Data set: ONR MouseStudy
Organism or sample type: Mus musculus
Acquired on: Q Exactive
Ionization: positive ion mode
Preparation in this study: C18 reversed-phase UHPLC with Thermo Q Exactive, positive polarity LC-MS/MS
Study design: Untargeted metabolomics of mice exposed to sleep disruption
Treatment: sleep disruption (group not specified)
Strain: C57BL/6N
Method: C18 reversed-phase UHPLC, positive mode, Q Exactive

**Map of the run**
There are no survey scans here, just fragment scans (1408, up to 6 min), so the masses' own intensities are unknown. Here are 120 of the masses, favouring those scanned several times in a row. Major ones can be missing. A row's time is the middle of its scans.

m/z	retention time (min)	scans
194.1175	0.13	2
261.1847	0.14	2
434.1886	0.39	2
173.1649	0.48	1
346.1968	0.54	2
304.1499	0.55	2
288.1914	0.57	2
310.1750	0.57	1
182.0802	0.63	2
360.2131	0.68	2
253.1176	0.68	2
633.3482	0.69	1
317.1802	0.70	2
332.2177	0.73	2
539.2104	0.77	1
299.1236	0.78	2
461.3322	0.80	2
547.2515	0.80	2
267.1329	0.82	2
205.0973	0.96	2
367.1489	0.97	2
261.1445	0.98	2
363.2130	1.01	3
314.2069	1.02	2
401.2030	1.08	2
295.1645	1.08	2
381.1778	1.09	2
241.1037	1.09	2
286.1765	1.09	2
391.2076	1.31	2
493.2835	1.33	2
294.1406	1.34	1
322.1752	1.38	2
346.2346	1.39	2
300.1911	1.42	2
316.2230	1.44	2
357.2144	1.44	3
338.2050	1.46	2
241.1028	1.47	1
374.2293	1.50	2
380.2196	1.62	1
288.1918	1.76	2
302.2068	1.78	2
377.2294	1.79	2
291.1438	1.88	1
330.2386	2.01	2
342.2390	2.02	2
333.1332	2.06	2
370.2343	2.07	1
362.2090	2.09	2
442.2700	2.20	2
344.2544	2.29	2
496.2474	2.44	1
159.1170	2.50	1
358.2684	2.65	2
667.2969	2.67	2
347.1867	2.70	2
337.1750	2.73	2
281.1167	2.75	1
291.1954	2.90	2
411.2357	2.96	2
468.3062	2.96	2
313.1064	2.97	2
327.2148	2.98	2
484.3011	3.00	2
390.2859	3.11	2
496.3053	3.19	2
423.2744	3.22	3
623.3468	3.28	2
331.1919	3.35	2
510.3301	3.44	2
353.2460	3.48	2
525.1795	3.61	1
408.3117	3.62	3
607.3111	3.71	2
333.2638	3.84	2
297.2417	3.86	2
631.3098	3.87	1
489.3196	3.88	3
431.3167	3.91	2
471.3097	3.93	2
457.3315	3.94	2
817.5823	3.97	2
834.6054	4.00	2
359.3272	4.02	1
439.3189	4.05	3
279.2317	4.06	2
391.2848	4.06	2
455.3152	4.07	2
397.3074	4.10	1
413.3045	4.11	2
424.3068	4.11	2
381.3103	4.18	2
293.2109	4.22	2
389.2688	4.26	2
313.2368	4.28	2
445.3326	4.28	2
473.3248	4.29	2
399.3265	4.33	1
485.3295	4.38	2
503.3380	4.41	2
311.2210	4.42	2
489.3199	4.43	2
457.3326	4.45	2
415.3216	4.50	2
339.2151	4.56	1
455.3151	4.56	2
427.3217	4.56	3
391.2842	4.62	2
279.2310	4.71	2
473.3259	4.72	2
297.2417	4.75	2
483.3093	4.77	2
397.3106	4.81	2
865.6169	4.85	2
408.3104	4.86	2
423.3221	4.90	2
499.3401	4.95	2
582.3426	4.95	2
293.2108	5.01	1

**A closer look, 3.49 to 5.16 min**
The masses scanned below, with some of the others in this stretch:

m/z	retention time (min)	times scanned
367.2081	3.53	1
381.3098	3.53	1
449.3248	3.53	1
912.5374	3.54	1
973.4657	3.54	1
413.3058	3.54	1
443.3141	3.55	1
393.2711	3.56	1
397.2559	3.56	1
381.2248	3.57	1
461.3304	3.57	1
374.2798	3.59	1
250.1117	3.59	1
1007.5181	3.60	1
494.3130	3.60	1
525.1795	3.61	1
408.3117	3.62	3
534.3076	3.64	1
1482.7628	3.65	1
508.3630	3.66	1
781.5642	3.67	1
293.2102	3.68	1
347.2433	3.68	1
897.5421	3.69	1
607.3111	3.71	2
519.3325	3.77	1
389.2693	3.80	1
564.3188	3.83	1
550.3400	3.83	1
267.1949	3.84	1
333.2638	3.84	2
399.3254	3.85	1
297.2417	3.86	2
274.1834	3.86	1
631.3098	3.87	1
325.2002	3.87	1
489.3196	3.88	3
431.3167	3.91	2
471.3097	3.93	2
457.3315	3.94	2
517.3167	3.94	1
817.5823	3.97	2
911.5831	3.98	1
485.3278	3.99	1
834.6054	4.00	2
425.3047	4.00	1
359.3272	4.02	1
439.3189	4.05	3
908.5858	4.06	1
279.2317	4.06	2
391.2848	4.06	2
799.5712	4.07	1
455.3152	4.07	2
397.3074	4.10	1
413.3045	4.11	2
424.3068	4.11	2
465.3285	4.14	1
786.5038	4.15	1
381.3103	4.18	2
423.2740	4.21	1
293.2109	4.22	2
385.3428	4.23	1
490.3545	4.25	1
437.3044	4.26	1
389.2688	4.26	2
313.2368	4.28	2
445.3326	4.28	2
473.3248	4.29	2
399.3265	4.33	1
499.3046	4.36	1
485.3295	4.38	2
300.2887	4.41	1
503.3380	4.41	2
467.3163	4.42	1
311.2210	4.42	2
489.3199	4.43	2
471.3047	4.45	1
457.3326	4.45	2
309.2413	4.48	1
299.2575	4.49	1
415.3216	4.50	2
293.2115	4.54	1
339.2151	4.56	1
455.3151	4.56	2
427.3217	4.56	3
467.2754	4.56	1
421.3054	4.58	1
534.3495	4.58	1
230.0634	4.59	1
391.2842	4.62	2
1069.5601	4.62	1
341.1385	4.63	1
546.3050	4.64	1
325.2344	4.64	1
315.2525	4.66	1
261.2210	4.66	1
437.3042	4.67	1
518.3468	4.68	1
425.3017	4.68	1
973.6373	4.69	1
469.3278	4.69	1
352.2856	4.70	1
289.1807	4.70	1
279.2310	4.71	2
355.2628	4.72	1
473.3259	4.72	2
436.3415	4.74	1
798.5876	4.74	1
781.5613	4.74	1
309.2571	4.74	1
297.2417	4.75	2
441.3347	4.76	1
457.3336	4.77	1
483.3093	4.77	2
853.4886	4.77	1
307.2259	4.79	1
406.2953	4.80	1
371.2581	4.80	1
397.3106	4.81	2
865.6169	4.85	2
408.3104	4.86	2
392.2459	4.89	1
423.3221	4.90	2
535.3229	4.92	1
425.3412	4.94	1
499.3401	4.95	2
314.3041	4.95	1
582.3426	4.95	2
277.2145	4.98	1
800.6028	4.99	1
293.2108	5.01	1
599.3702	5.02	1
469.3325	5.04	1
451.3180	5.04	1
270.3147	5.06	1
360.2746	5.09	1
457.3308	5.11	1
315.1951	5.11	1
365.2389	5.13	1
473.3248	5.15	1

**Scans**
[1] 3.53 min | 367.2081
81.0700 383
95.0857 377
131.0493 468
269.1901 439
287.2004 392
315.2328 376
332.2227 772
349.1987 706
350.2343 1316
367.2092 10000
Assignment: Likely formula C18H32O6 ([M+Na]+, ion C18H32NaO6+). This scan alone may not settle the call. Estimated probability 0.77.
Peaks: 81.0700 C6H9+; 95.0857 C7H11+; 131.0493 C9H7O+; 349.1987 C18H30NaO5+; 367.2092 C18H32NaO6+ precursor

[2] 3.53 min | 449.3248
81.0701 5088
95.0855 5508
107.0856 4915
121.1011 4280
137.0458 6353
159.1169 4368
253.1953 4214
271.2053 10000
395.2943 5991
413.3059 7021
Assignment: The ion is C27H45O5+. This scan alone may not settle the call. Estimated probability 0.95.
Peaks: 81.0701 C6H9+; 95.0855 C7H11+; 107.0856 C8H11+; 159.1169 C12H15+; 271.2053 C19H27O+; 395.2943 C27H39O2+; 413.3059 C27H41O3+

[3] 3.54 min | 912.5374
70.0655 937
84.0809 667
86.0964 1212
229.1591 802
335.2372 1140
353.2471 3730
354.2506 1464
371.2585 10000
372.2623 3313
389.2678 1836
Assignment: Low-mass fragments fit 86.0964 C5H12N+, 84.0809 C5H10N+, 70.0655 C4H8N+.

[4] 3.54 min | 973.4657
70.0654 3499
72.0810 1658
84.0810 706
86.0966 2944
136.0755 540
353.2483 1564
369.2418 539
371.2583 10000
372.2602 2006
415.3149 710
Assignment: Low-mass fragments fit 86.0966 C5H12N+, 84.0810 C5H10N+, 72.0810 C4H10N+, 70.0654 C4H8N+. Often a marker: 86.0966 (leucine or isoleucine immonium), 70.0654 (proline immonium); isomers are possible.

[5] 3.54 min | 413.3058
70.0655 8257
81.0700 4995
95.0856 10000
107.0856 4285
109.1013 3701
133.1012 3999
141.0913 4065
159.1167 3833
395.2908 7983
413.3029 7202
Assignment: Low-mass fragments fit 159.1167 C12H15+, 141.0913 C8H13O2+, 109.1013 C8H13+, 107.0856 C8H11+, 95.0856 C7H11+, 81.0700 C6H9+, 70.0655 C4H8N+. Often a marker: 70.0655 (proline immonium); isomers are possible.

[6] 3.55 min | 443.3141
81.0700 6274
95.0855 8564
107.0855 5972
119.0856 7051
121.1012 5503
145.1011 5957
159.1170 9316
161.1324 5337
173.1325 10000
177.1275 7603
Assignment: Low-mass fragments fit 173.1325 C13H17+, 161.1324 C12H17+, 159.1170 C12H15+, 145.1011 C11H13+, 119.0856 C9H11+, 107.0855 C8H11+, 95.0855 C7H11+, 81.0700 C6H9+.

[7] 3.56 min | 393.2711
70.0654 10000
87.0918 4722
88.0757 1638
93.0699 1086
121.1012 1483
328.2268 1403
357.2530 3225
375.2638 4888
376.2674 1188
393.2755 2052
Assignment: Low-mass fragments fit 93.0699 C7H9+, 88.0757 C4H10NO+, 87.0918 C4H11N2+, 70.0654 C4H8N+. Often a marker: 70.0654 (proline immonium); isomers are possible. Formula candidates: C18H33N8O2+ 0.22.

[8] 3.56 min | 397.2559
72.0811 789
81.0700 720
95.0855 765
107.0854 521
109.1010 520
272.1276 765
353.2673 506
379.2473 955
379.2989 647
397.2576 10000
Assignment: Precursor loses H2O to 379.2473, CO2 to 353.2673. Low-mass fragments fit 109.1010 C8H13+, 107.0854 C8H11+, 95.0855 C7H11+, 81.0700 C6H9+, 72.0811 C4H10N+.

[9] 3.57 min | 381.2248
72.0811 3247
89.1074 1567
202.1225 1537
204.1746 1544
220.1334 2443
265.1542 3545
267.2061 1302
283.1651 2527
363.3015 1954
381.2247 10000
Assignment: Low-mass fragments fit 89.1074 C4H13N2+, 72.0811 C4H10N+. Formula candidates: C17H29N6O4+ 0.08.

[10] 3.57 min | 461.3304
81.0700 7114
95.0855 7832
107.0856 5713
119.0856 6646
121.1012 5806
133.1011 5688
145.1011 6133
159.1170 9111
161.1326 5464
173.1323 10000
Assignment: Low-mass fragments fit 173.1323 C13H17+, 161.1326 C12H17+, 159.1170 C12H15+, 145.1011 C11H13+, 119.0856 C9H11+, 107.0856 C8H11+, 95.0855 C7H11+, 81.0700 C6H9+. Formula candidates: C25H49O5S+ 0.21.

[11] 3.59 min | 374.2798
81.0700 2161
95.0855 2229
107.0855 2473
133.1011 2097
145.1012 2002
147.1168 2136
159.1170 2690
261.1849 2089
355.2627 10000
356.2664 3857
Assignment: Low-mass fragments fit 159.1170 C12H15+, 147.1168 C11H15+, 145.1012 C11H13+, 107.0855 C8H11+, 95.0855 C7H11+, 81.0700 C6H9+.

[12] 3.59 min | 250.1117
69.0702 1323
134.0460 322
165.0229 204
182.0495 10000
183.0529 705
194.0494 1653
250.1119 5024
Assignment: Tentatively N-(3-methylbut-2-enyl)-2-methylsulfanyl-7H-purin-6-amine, CSc1nc(NCC=C(C)C)c2[nH]cnc2n1 (C11H15N5S, [M+H]+). Estimated probability 0.62.
Possible structures for C11H15N5S [M+H]+ (probability): N-(3-methylbut-2-enyl)-2-methylsulfanyl-7H-purin-6-amine, CSc1nc(NCC=C(C)C)c2[nH]cnc2n1, p=0.62; something else, p=0.38
Peaks: 69.0702 C5H9+; 182.0495 C6H8N5S+; 194.0494 C7H8N5S+; 250.1119 C11H16N5S+ precursor

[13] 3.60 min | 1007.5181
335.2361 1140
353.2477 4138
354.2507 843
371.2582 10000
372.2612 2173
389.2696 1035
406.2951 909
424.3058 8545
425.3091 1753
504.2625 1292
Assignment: Ion formula probably C48H83N2O16S2+. Estimated probability 0.58.
Possible structures for C24H41NO8S [2M+H]+ (probability): CC(CCC(=O)O)C1CCC2C3C(O)CC4CC(N)(OS(=O)(=O)O)CCC4(C)C3CC(O)C12C (in silico), p=0.16; something else, p=0.84
Peaks: 371.2582 C24H35O3+; 389.2696 C24H37O4+; 406.2951 C24H40NO4+

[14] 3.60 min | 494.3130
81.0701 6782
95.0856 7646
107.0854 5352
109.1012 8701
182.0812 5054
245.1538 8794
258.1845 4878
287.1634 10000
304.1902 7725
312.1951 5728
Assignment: Ion formula probably C27H44NO7+. This scan alone may not settle the call. Estimated probability 0.68.
Peaks: 81.0701 C6H9+; 95.0856 C7H11+; 107.0854 C8H11+; 109.1012 C8H13+; 182.0812 C9H12NO3+; 245.1538 C16H21O2+; 258.1845 C17H24NO+; 287.1634 C18H23O3+; 304.1902 C18H26NO3+

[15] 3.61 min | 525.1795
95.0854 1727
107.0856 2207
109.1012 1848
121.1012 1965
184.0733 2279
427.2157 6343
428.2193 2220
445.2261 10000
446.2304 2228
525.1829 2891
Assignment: Low-mass fragments fit 109.1012 C8H13+, 107.0856 C8H11+, 95.0854 C7H11+.

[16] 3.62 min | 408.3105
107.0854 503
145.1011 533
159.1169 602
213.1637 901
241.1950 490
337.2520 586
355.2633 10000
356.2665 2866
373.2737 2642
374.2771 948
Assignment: Tentatively 7alpha-hydroxy-3-oxo-5beta-cholan-24-oate, CC(CCC(=O)O)C1CCC2C3C(O)CC4CC(=O)CCC4(C)C3CCC12C or a related isomer (C24H38O4, [M+NH4]+). Estimated probability 0.69.
Peaks: 107.0854 C8H11+; 145.1011 C11H13+; 159.1169 C12H15+; 213.1637 C16H21+; 337.2520 C24H33O+; 355.2633 C24H35O2+; 373.2737 C24H37O3+

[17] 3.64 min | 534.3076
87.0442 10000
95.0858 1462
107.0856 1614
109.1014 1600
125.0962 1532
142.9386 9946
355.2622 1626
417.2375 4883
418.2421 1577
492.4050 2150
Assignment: Low-mass fragments fit 109.1014 C8H13+, 107.0856 C8H11+, 95.0858 C7H11+, 87.0442 C4H7O2+.

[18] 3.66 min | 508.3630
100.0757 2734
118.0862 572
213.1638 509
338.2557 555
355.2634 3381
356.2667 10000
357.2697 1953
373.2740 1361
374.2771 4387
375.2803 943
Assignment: Likely formula C29H49NO6 ([M+H]+, ion C29H50NO6+). Much of the strong signal is not assigned to this ion.

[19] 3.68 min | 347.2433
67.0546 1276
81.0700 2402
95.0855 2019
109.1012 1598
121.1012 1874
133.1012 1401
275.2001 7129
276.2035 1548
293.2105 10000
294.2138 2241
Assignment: Likely formula C18H34O6 ([M+H]+, ion C18H35O6+). Estimated probability 1.00. Likely class: Fatty Acyls.
Peaks: 67.0546 C5H7+; 81.0700 C6H9+; 95.0855 C7H11+; 109.1012 C8H13+; 275.2001 C18H27O2+; 293.2105 C18H29O3+

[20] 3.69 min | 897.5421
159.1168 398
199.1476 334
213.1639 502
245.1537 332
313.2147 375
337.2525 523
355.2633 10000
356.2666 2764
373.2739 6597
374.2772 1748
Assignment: Ion formula probably C48H78N2NaO12+. Another ion of the same compound would help confirm this. Estimated probability 0.69.
Peaks: 213.1639 C16H21+; 337.2525 C24H33O+; 355.2633 C24H35O2+; 373.2739 C24H37O3+

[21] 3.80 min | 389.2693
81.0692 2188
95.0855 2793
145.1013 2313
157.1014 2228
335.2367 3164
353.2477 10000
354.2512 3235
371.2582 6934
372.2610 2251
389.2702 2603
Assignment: Likely formula C24H40O6 ([M+H-2H2O]+, ion C24H37O4+). Estimated probability 0.82.
Possible structures (probability): 3beta,7alpha,12alpha-Trihydroxychol-5-en-24-oic Acid, CC(CCC(=O)O)C1CCC2C3C(O)C=C4CC(O)CCC4(C)C3CC(O)C12C as [M+H-H2O]+, p=0.11; CC(CCC(=O)O)C1CCC2C3C(O)C(O)C4CC(O)CCC4(C)C3CC(O)C12C as [M+H-2H2O]+, p=0.05; CC(CCC(=O)O)C1CCC2C3C(=O)C(O)C4CC(O)CCC4(C)C3CCC12C as [M+H-H2O]+, p=0.04; something else, p=0.80
Peaks: 81.0692 C6H9+; 95.0855 C7H11+; 145.1013 C11H13+; 157.1014 C12H13+; 335.2367 C24H31O+; 353.2477 C24H33O2+; 371.2582 C24H35O3+; 389.2702 C24H37O4+ precursor

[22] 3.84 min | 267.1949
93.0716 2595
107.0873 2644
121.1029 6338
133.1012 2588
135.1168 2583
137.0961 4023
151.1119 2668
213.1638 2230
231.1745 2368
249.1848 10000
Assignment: The ion is C16H27O3+. This scan alone may not settle the call. Estimated probability 0.96.
Peaks: 135.1168 C10H15+; 137.0961 C9H13O+; 151.1119 C10H15O+; 213.1638 C16H21+; 231.1745 C16H23O+; 249.1848 C16H25O2+

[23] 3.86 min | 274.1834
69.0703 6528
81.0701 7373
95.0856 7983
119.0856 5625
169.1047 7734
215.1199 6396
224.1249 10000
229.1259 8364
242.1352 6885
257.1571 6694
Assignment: The ion is C14H28NO2S+. Estimated probability 0.93.
Peaks: 69.0703 C5H9+; 81.0701 C6H9+; 95.0856 C7H11+; 119.0856 C9H11+; 169.1047 C10H17S+; 229.1259 C12H21O2S+; 257.1571 C14H25O2S+

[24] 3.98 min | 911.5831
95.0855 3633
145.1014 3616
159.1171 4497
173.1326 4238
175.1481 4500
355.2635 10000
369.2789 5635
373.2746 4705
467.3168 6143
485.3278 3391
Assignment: Low-mass fragments fit 173.1326 C13H17+, 159.1171 C12H15+, 145.1014 C11H13+, 95.0855 C7H11+.

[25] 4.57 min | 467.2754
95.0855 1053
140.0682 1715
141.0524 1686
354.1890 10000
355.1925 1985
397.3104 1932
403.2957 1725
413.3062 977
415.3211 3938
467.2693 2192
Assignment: Low-mass fragments fit 95.0855 C7H11+.

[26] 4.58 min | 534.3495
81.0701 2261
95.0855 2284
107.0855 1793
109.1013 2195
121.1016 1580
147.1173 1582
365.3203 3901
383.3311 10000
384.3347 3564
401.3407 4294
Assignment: Likely formula C27H48O7S ([M+NH4]+, ion C27H52NO7S+). Estimated probability 0.85.
Peaks: 81.0701 C6H9+; 95.0855 C7H11+; 107.0855 C8H11+; 109.1013 C8H13+; 147.1173 C11H15+

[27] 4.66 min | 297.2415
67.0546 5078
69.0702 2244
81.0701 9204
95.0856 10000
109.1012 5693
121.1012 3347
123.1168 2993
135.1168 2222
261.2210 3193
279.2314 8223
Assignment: The ion is C18H33O3+. Estimated probability 1.00.
Peaks: 67.0546 C5H7+; 69.0702 C5H9+; 81.0701 C6H9+; 95.0856 C7H11+; 109.1012 C8H13+; 123.1168 C9H15+; 135.1168 C10H15+; 261.2210 C18H29O+; 279.2314 C18H31O2+

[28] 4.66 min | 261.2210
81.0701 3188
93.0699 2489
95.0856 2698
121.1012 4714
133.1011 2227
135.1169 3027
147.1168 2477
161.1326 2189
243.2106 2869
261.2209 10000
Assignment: The ion is C18H29O+. Estimated probability 1.00.
Peaks: 81.0701 C6H9+; 93.0699 C7H9+; 95.0856 C7H11+; 135.1169 C10H15+; 147.1168 C11H15+; 161.1326 C12H17+; 243.2106 C18H27+; 261.2209 C18H29O+ precursor

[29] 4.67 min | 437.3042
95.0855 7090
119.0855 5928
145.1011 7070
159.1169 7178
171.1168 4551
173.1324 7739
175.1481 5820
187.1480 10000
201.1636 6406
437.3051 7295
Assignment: The ion is C29H41O3+. Estimated probability 1.00.
Peaks: 95.0855 C7H11+; 119.0855 C9H11+; 145.1011 C11H13+; 159.1169 C12H15+; 171.1168 C13H15+; 173.1324 C13H17+; 175.1481 C13H19+; 187.1480 C14H19+; 201.1636 C15H21+; 437.3051 C29H41O3+ precursor

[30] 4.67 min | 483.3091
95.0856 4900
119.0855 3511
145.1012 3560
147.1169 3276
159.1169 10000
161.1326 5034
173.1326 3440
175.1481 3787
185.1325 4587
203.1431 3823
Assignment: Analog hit: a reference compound | C#CCOC(=O)C1(C)CCC2(C)CCC3(C)C(=C2C1)CC(=O)C1C2(C)CCC(OC(C)=O)C(C)(C)C2CCC13C | [M+H]+ | delta -68.0626 | -C5H8. 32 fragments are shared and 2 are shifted. So [M+H]+ of C30H42O5. The scaffold is a hypothesis.
Peaks: 95.0856 C7H11+; 119.0855 C9H11+; 145.1012 C11H13+; 147.1169 C11H15+; 159.1169 C12H15+; 161.1326 C12H17+; 173.1326 C13H17+; 175.1481 C13H19+; 185.1325 C14H17+; 203.1431 C14H19O+

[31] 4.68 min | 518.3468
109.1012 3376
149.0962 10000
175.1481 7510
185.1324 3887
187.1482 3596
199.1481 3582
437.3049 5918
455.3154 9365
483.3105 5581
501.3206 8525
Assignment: Likely formula C30H44O6 ([M+NH4]+, ion C30H48NO6+). Estimated probability 0.99.
Peaks: 109.1012 C8H13+; 149.0962 C10H13O+; 175.1481 C13H19+; 185.1324 C14H17+; 187.1482 C14H19+; 199.1481 C15H19+; 437.3049 C29H41O3+; 455.3154 C29H43O4+; 483.3105 C30H43O5+; 501.3206 C30H45O6+

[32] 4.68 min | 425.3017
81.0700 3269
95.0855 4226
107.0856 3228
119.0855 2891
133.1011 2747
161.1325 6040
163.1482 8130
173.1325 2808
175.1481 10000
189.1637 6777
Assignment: The ion is C28H41O3+. Estimated probability 1.00.
Peaks: 81.0700 C6H9+; 95.0855 C7H11+; 107.0856 C8H11+; 119.0855 C9H11+; 161.1325 C12H17+; 163.1482 C12H19+; 173.1325 C13H17+; 175.1481 C13H19+; 189.1637 C14H21+

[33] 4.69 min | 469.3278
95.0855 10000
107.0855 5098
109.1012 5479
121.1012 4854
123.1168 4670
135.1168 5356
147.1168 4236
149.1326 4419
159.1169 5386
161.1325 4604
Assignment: The ion is C30H45O4+. Estimated probability 1.00.
Peaks: 95.0855 C7H11+; 107.0855 C8H11+; 109.1012 C8H13+; 123.1168 C9H15+; 135.1168 C10H15+; 147.1168 C11H15+; 149.1326 C11H17+; 159.1169 C12H15+; 161.1325 C12H17+

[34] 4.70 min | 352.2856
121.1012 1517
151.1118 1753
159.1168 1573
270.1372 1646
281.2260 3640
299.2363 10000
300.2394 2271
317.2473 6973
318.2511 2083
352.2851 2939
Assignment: Likely formula C21H34O3 ([M+NH4]+, ion C21H38NO3+). Estimated probability 0.92.
Possible structures for C21H34O3 [M+NH4]+ (probability): 5alpha-pregnan-3alpha,11beta-diol-20-one, CC(=O)C1CCC2C3CCC4CC(O)CCC4(C)C3C(O)CC12C, p=0.14; CC(=O)C1CCC2C3CC(O)C4CC(O)CCC4(C)C3CCC12C, p=0.10; 3alpha,12alpha-Dihydroxy-5beta-pregnan-20-one, CC(=O)C1CCC2C3CCC4CC(O)CCC4(C)C3CC(O)C12C, p=0.04; CC(=O)C1(O)CCC2C3CCC4CC(O)CCC4(C)C3CCC21C, p=0.04; something else, p=0.68
Peaks: 151.1118 C10H15O+; 159.1168 C12H15+; 281.2260 C21H29+; 299.2363 C21H31O+; 317.2473 C21H33O2+; 352.2851 C21H38NO3+ precursor

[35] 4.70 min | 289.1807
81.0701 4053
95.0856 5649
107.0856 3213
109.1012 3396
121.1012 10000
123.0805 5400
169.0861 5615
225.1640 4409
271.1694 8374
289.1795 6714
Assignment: The ion is C18H25O3+. Estimated probability 0.99.
Peaks: 81.0701 C6H9+; 95.0856 C7H11+; 107.0856 C8H11+; 109.1012 C8H13+; 123.0805 C8H11O+; 169.0861 C9H13O3+; 225.1640 C17H21+; 271.1694 C18H23O2+; 289.1795 C18H25O3+ precursor

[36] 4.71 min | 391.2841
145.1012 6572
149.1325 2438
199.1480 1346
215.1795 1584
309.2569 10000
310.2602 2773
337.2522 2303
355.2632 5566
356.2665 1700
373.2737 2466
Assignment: [M+H]+, C24H38O4, CC(CCC(=O)O)C1CCC2C3CCC4CC(O)CCC4(C)C3CC(=O)C12C, 12-Ketolithocholic acid [level 2].
Peaks: 145.1012 C11H13+; 149.1325 C11H17+; 199.1480 C15H19+; 215.1795 C16H23+; 309.2569 C23H33+; 337.2522 C24H33O+; 355.2632 C24H35O2+; 373.2737 C24H37O3+

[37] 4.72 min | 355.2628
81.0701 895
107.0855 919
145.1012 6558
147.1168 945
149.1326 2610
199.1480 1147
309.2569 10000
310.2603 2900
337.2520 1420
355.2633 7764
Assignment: The ion is C24H35O2+. Possibly formed in the source. Estimated probability 1.00.
Peaks: 81.0701 C6H9+; 107.0855 C8H11+; 145.1012 C11H13+; 147.1168 C11H15+; 149.1326 C11H17+; 199.1480 C15H19+; 309.2569 C23H33+; 337.2520 C24H33O+; 355.2633 C24H35O2+ precursor

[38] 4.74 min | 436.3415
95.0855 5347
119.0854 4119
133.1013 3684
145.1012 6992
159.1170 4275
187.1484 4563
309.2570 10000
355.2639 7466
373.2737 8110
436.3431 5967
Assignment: The ion is C26H46NO4+. Estimated probability 0.91. Likely class: Steroids and steroid derivatives.
Peaks: 95.0855 C7H11+; 119.0854 C9H11+; 145.1012 C11H13+; 159.1170 C12H15+; 187.1484 C14H19+; 309.2570 C23H33+; 355.2639 C24H35O2+; 373.2737 C24H37O3+; 436.3431 C26H46NO4+ precursor

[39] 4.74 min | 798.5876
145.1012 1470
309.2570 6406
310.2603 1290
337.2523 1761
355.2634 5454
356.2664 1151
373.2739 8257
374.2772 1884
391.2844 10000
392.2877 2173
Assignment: Likely 12-Ketolithocholic acid, CC(CCC(=O)O)C1CCC2C3CCC4CC(O)CCC4(C)C3CC(=O)C12C or a close isomer (C24H38O4, [2M+NH4]+). Another ion of the same compound would help confirm this. Estimated probability 0.78.
Peaks: 145.1012 C11H13+; 309.2570 C23H33+; 337.2523 C24H33O+; 355.2634 C24H35O2+; 373.2739 C24H37O3+; 391.2844 C24H39O4+

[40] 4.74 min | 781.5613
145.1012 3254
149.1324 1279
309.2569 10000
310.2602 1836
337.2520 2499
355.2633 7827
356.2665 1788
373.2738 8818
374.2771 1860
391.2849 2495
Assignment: Appears at about the same time as scan 39, and the two masses fit one molecule, C24H38O4, as [2M+NH4]+ there and [2M+H]+ here. So this ion is probably C48H77O8+.
Peaks: 145.1012 C11H13+; 149.1324 C11H17+; 309.2569 C23H33+; 337.2520 C24H33O+; 355.2633 C24H35O2+; 373.2738 C24H37O3+; 391.2849 C24H39O4+

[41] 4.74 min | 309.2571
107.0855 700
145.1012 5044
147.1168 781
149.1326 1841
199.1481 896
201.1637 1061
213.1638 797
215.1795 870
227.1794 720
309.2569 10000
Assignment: The ion is C23H33+. Possibly formed in the source. Estimated probability 0.95.
Peaks: 107.0855 C8H11+; 145.1012 C11H13+; 147.1168 C11H15+; 149.1326 C11H17+; 199.1481 C15H19+; 201.1637 C15H21+; 213.1638 C16H21+; 215.1795 C16H23+; 227.1794 C17H23+; 309.2569 C23H33+ precursor

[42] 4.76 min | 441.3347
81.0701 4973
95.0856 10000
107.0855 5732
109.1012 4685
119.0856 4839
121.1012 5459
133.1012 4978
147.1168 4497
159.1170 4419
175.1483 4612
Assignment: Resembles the [M+H-H2O]+ spectrum of Asiatic Acid (CC1CCC2(C(=O)O)CCC3(C)C(=CCC4C5(C)CC(O)C(O)C(C)(CO)C5CCC43C)C2C1C, m/z 471.3469); the precursor differs by -CH2O. 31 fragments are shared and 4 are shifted. That gives C29H45O3+. Treat the relationship as a lead only.
Peaks: 81.0701 C6H9+; 95.0856 C7H11+; 107.0855 C8H11+; 109.1012 C8H13+; 119.0856 C9H11+; 147.1168 C11H15+; 159.1170 C12H15+; 175.1483 C13H19+

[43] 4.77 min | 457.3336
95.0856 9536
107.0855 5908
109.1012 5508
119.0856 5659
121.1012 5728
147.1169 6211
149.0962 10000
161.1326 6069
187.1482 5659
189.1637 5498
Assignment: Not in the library, but it fragments like a known compound (CC(=CCCC(C)C1CCC2(C)C3=CCC4C(C)(C)C(=O)CCC4(C)C3CCC12C)C(=O)O) offset by +1.9793 = +O -CH2. 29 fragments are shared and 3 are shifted. Formula C29H44O4, [M+H]+. Treat the relationship as a lead only.
Peaks: 95.0856 C7H11+; 107.0855 C8H11+; 109.1012 C8H13+; 119.0856 C9H11+; 147.1169 C11H15+; 149.0962 C10H13O+; 161.1326 C12H17+; 187.1482 C14H19+; 189.1637 C14H21+

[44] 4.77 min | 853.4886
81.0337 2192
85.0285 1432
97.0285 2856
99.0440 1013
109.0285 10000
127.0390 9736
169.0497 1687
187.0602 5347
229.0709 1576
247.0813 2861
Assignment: Likely formula C45H72O15 ([M+H]+, ion C45H73O15+). Estimated probability 0.96.
Peaks: 81.0337 C5H5O+; 85.0285 C4H5O2+; 97.0285 C5H5O2+; 99.0440 C5H7O2+; 109.0285 C6H5O2+; 127.0390 C6H7O3+; 169.0497 C8H9O4+; 187.0602 C8H11O5+; 229.0709 C10H13O6+; 247.0813 C10H15O7+

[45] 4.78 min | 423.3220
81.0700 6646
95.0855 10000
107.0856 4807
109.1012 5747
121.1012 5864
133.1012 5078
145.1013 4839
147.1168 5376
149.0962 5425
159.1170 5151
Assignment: The ion is C29H43O2+. Estimated probability 1.00. Likely class: Prenol lipids.
Peaks: 81.0700 C6H9+; 95.0855 C7H11+; 107.0856 C8H11+; 109.1012 C8H13+; 145.1013 C11H13+; 147.1168 C11H15+; 149.0962 C10H13O+; 159.1170 C12H15+

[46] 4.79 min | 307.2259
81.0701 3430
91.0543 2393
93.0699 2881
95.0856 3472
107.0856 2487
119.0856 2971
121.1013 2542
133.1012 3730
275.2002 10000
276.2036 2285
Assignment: The ion is C19H31O3+. Estimated probability 1.00.
Possible structures for C19H30O3 [M+H]+ (probability): CCC=CCC1C(=O)C=CC1CCCCCCCC(=O)OC, p=0.10; something else, p=0.90
Peaks: 81.0701 C6H9+; 91.0543 C7H7+; 93.0699 C7H9+; 95.0856 C7H11+; 107.0856 C8H11+; 119.0856 C9H11+; 275.2002 C18H27O2+

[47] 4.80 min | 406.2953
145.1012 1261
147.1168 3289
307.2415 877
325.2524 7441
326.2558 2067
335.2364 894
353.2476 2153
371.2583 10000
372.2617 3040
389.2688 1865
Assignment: Likely formula C24H36O4 ([M+NH4]+, ion C24H40NO4+). Estimated probability 0.98.
Possible structures for C24H36O4 [M+NH4]+ (probability): 3,12-Diketocholanic acid, CC(CCC(=O)O)C1CCC2C3CCC4CC(=O)CCC4(C)C3CC(=O)C12C, p=0.45; 3,7-Diketocholanic acid, CC(CCC(=O)O)C1CCC2C3C(=O)CC4CC(=O)CCC4(C)C3CCC12C, p=0.07; something else, p=0.48
Peaks: 145.1012 C11H13+; 147.1168 C11H15+; 307.2415 C23H31+; 325.2524 C23H33O+; 335.2364 C24H31O+; 353.2476 C24H33O2+; 371.2583 C24H35O3+; 389.2688 C24H37O4+

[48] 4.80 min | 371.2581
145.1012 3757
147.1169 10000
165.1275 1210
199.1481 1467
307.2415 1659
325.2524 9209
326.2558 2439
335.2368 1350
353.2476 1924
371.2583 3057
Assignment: Elutes with scan 47, and the two masses fit one molecule, C24H36O4, as [M+NH4]+ there and [M+H-H2O]+ here. So this ion is probably C24H35O3+.
Peaks: 145.1012 C11H13+; 147.1169 C11H15+; 165.1275 C11H17O+; 199.1481 C15H19+; 307.2415 C23H31+; 325.2524 C23H33O+; 335.2368 C24H31O+; 353.2476 C24H33O2+; 371.2583 C24H35O3+ precursor

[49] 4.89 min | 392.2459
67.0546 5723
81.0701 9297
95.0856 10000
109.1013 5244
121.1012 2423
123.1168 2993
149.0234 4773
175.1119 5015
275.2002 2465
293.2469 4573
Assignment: Likely formula C19H34O5S ([M+NH4]+, ion C19H38NO5S+). Estimated probability 0.74.
Peaks: 67.0546 C5H7+; 81.0701 C6H9+; 95.0856 C7H11+; 109.1013 C8H13+; 123.1168 C9H15+; 149.0234 C8H5O3+; 175.1119 C12H15O+; 275.2002 C18H27O2+; 293.2469 C19H33O2+

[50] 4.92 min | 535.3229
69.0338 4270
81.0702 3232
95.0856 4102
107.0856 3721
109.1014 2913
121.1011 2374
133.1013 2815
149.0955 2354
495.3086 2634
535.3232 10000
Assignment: Formula candidates: C25H47N2O10+ 0.58. Under C25H47N2O10+: assigned product ions: 149.0955 C10H13O+, 109.1014 C8H13+, 107.0856 C8H11+, 95.0856 C7H11+, 81.0702 C6H9+, 69.0338 C4H5O+.

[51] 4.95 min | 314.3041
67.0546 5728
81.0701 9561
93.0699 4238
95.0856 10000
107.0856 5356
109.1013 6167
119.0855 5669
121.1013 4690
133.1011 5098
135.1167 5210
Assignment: Likely formula C19H36O2 ([M+NH4]+, ion C19H40NO2+). This scan alone may not settle the call. Estimated probability 0.74.
Peaks: 67.0546 C5H7+; 81.0701 C6H9+; 93.0699 C7H9+; 95.0856 C7H11+; 107.0856 C8H11+; 109.1013 C8H13+; 119.0855 C9H11+; 135.1167 C10H15+

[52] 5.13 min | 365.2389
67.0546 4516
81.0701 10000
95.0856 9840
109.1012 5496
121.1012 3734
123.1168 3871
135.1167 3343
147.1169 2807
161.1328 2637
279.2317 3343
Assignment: Low-mass fragments fit 161.1328 C12H17+, 147.1169 C11H15+, 135.1167 C10H15+, 123.1168 C9H15+, 109.1012 C8H13+, 95.0856 C7H11+, 81.0701 C6H9+, 67.0546 C5H7+.

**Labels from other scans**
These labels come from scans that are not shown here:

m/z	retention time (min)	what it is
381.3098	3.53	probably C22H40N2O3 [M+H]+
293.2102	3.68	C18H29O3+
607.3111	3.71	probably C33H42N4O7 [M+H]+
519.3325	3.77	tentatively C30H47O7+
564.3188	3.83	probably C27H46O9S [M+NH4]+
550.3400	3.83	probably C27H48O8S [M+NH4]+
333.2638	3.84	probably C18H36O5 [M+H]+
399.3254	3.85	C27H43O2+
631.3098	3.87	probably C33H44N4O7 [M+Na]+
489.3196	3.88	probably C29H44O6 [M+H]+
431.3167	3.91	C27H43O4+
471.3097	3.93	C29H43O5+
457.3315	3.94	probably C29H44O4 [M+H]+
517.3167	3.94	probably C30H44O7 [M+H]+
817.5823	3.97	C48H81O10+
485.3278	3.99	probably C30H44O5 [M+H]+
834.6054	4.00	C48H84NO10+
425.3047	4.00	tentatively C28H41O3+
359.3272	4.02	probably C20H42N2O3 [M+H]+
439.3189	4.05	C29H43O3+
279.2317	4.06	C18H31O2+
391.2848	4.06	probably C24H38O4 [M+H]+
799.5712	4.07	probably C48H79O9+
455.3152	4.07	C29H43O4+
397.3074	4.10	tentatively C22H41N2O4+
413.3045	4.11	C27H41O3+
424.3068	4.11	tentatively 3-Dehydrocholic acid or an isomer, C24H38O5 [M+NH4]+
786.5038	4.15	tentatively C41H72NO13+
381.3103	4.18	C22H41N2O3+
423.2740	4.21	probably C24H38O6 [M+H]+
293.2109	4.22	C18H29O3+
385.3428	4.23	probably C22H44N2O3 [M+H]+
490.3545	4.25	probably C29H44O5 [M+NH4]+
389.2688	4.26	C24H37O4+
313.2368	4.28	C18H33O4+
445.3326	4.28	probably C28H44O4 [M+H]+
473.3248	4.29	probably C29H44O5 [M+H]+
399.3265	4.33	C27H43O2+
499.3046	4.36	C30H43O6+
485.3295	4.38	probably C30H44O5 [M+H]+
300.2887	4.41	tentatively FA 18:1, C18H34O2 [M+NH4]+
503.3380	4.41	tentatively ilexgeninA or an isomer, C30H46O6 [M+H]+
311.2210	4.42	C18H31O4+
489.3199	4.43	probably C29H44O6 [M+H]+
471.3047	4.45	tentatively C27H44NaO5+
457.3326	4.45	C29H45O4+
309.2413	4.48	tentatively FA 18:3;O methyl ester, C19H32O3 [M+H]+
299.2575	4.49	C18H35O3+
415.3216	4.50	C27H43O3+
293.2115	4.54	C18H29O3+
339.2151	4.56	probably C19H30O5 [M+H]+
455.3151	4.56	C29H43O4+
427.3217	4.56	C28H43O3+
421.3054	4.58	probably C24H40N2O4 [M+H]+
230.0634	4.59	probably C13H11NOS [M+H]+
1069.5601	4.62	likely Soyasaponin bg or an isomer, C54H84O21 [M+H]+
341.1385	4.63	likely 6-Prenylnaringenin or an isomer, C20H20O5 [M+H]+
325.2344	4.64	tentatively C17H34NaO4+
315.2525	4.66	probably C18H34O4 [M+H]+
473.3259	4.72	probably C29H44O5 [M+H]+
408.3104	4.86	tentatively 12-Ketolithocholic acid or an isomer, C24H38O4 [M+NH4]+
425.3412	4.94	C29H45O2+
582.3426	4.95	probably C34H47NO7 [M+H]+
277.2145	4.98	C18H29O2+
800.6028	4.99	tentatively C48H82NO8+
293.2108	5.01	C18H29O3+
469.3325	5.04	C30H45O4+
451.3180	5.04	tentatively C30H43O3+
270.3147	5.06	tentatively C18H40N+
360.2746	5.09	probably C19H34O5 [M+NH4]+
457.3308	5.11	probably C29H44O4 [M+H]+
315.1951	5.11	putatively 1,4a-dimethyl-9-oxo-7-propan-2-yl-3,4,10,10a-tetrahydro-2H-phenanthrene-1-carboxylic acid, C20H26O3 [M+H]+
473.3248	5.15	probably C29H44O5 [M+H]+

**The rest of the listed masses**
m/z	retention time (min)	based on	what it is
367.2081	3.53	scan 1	probably C18H32O6 [M+Na]+
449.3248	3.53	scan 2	probably C27H45O5+
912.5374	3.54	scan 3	no label
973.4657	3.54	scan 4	no label
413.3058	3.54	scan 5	no label
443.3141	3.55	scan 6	no label
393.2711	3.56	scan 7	no label
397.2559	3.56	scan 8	no label
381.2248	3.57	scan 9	no label
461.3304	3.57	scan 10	no label
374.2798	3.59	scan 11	no label
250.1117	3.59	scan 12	tentatively N-(3-methylbut-2-enyl)-2-methylsulfanyl-7H-purin-6-amine, C11H15N5S [M+H]+
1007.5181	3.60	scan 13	tentatively C48H83N2O16S2+
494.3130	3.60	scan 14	tentatively C27H44NO7+
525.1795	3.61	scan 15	no label
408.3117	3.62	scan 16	tentatively 7alpha-hydroxy-3-oxo-5beta-cholan-24-oate or an isomer, C24H38O4 [M+NH4]+
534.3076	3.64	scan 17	no label
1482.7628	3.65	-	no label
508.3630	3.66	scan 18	probably C29H49NO6 [M+H]+ (the spectrum may be mixed)
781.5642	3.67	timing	probably [2M+H]+ of the molecule that gives 408.3117 (tentatively 7alpha-hydroxy-3-oxo-5beta-cholan-24-oate or an isomer)
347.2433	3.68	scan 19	probably C18H34O6 [M+H]+
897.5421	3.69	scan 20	tentatively C48H78N2NaO12+
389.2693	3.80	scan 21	probably C24H40O6 [M+H-2H2O]+
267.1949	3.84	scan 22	probably C16H27O3+
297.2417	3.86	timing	probably [M+H-2H2O]+ of the molecule that gives 333.2638 (C18H36O5)
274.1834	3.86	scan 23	C14H28NO2S+
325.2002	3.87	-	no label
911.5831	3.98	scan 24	no label
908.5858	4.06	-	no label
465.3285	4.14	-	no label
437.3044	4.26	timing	probably [M+H-2H2O]+ of the molecule that gives 473.3248 (C29H44O5)
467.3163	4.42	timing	probably [M+H-2H2O]+ of the molecule that gives 503.3380 (tentatively ilexgeninA or an isomer)
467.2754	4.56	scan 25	no label
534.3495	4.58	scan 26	probably C27H48O7S [M+NH4]+
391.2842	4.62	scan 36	putatively 12-Ketolithocholic acid, C24H38O4 [M+H]+
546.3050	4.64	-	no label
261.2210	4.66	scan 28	C18H29O+
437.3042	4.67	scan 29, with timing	probably [M+H-2H2O]+ of the molecule that gives 473.3259 (C29H44O5)
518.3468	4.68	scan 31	probably C30H44O6 [M+NH4]+
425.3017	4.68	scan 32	C28H41O3+
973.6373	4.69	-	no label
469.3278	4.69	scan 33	C30H45O4+
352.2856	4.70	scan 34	probably C21H34O3 [M+NH4]+
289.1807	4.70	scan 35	C18H25O3+
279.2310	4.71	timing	probably [M+H-2H2O]+ of the molecule that gives 315.2525 (C18H34O4)
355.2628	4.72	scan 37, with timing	probably [M+H-2H2O]+ of the molecule that gives 798.5876 (likely 12-Ketolithocholic acid or an isomer)
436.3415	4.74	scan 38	C26H46NO4+
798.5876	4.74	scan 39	likely 12-Ketolithocholic acid or an isomer, C24H38O4 [2M+NH4]+
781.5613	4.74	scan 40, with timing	probably [2M+H]+ of the molecule that gives 798.5876 (likely 12-Ketolithocholic acid or an isomer)
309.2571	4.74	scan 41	probably C23H33+
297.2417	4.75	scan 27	C18H33O3+
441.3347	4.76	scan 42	C29H45O3+
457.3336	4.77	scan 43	probably C29H44O4 [M+H]+
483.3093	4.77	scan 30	probably C30H42O5 [M+H]+
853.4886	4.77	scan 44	probably C45H72O15 [M+H]+
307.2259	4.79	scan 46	C19H31O3+
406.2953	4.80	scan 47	probably C24H36O4 [M+NH4]+
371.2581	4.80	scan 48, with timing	probably [M+H-H2O]+ of the molecule that gives 406.2953 (C24H36O4)
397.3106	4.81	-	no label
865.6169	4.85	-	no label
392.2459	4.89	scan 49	probably C19H34O5S [M+NH4]+
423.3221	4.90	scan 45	C29H43O2+
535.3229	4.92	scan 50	no label
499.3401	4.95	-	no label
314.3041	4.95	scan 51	probably C19H36O2 [M+NH4]+
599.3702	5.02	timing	probably [M+NH4]+ of the molecule that gives 582.3426 (C34H47NO7)
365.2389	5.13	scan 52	no label

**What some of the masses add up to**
- At 3.62 min, 2 masses probably come from one molecule, tentatively 7alpha-hydroxy-3-oxo-5beta-cholan-24-oate or an isomer (C24H38O4): 408.3117 [M+NH4]+ and 781.5642 [2M+H]+.
- At 3.84 min, 2 masses probably come from one molecule, C18H36O5: 333.2638 [M+H]+ and 297.2417 [M+H-2H2O]+.
- At 4.29 min, 2 masses probably come from one molecule, C29H44O5: 473.3248 [M+H]+ and 437.3044 [M+H-2H2O]+.
- At 4.41 min, 2 masses probably come from one molecule, tentatively ilexgeninA or an isomer (C30H46O6): 503.3380 [M+H]+ and 467.3163 [M+H-2H2O]+.
- At 4.66 min, 2 masses probably come from one molecule, C18H34O4: 315.2525 [M+H]+ and 279.2310 [M+H-2H2O]+.
- At 4.72 min, 2 masses probably come from one molecule, C29H44O5: 473.3259 [M+H]+ and 437.3042 [M+H-2H2O]+.
- At 4.74 min, 3 masses probably come from one molecule, likely 12-Ketolithocholic acid or an isomer (C24H38O4): 798.5876 [2M+NH4]+, 355.2628 [M+H-2H2O]+ and 781.5613 [2M+H]+.
- At 4.80 min, 2 masses probably come from one molecule, C24H36O4: 406.2953 [M+NH4]+ and 371.2581 [M+H-H2O]+.
- At 4.95 min, 2 masses probably come from one molecule, C34H47NO7: 582.3426 [M+H]+ and 599.3702 [M+NH4]+.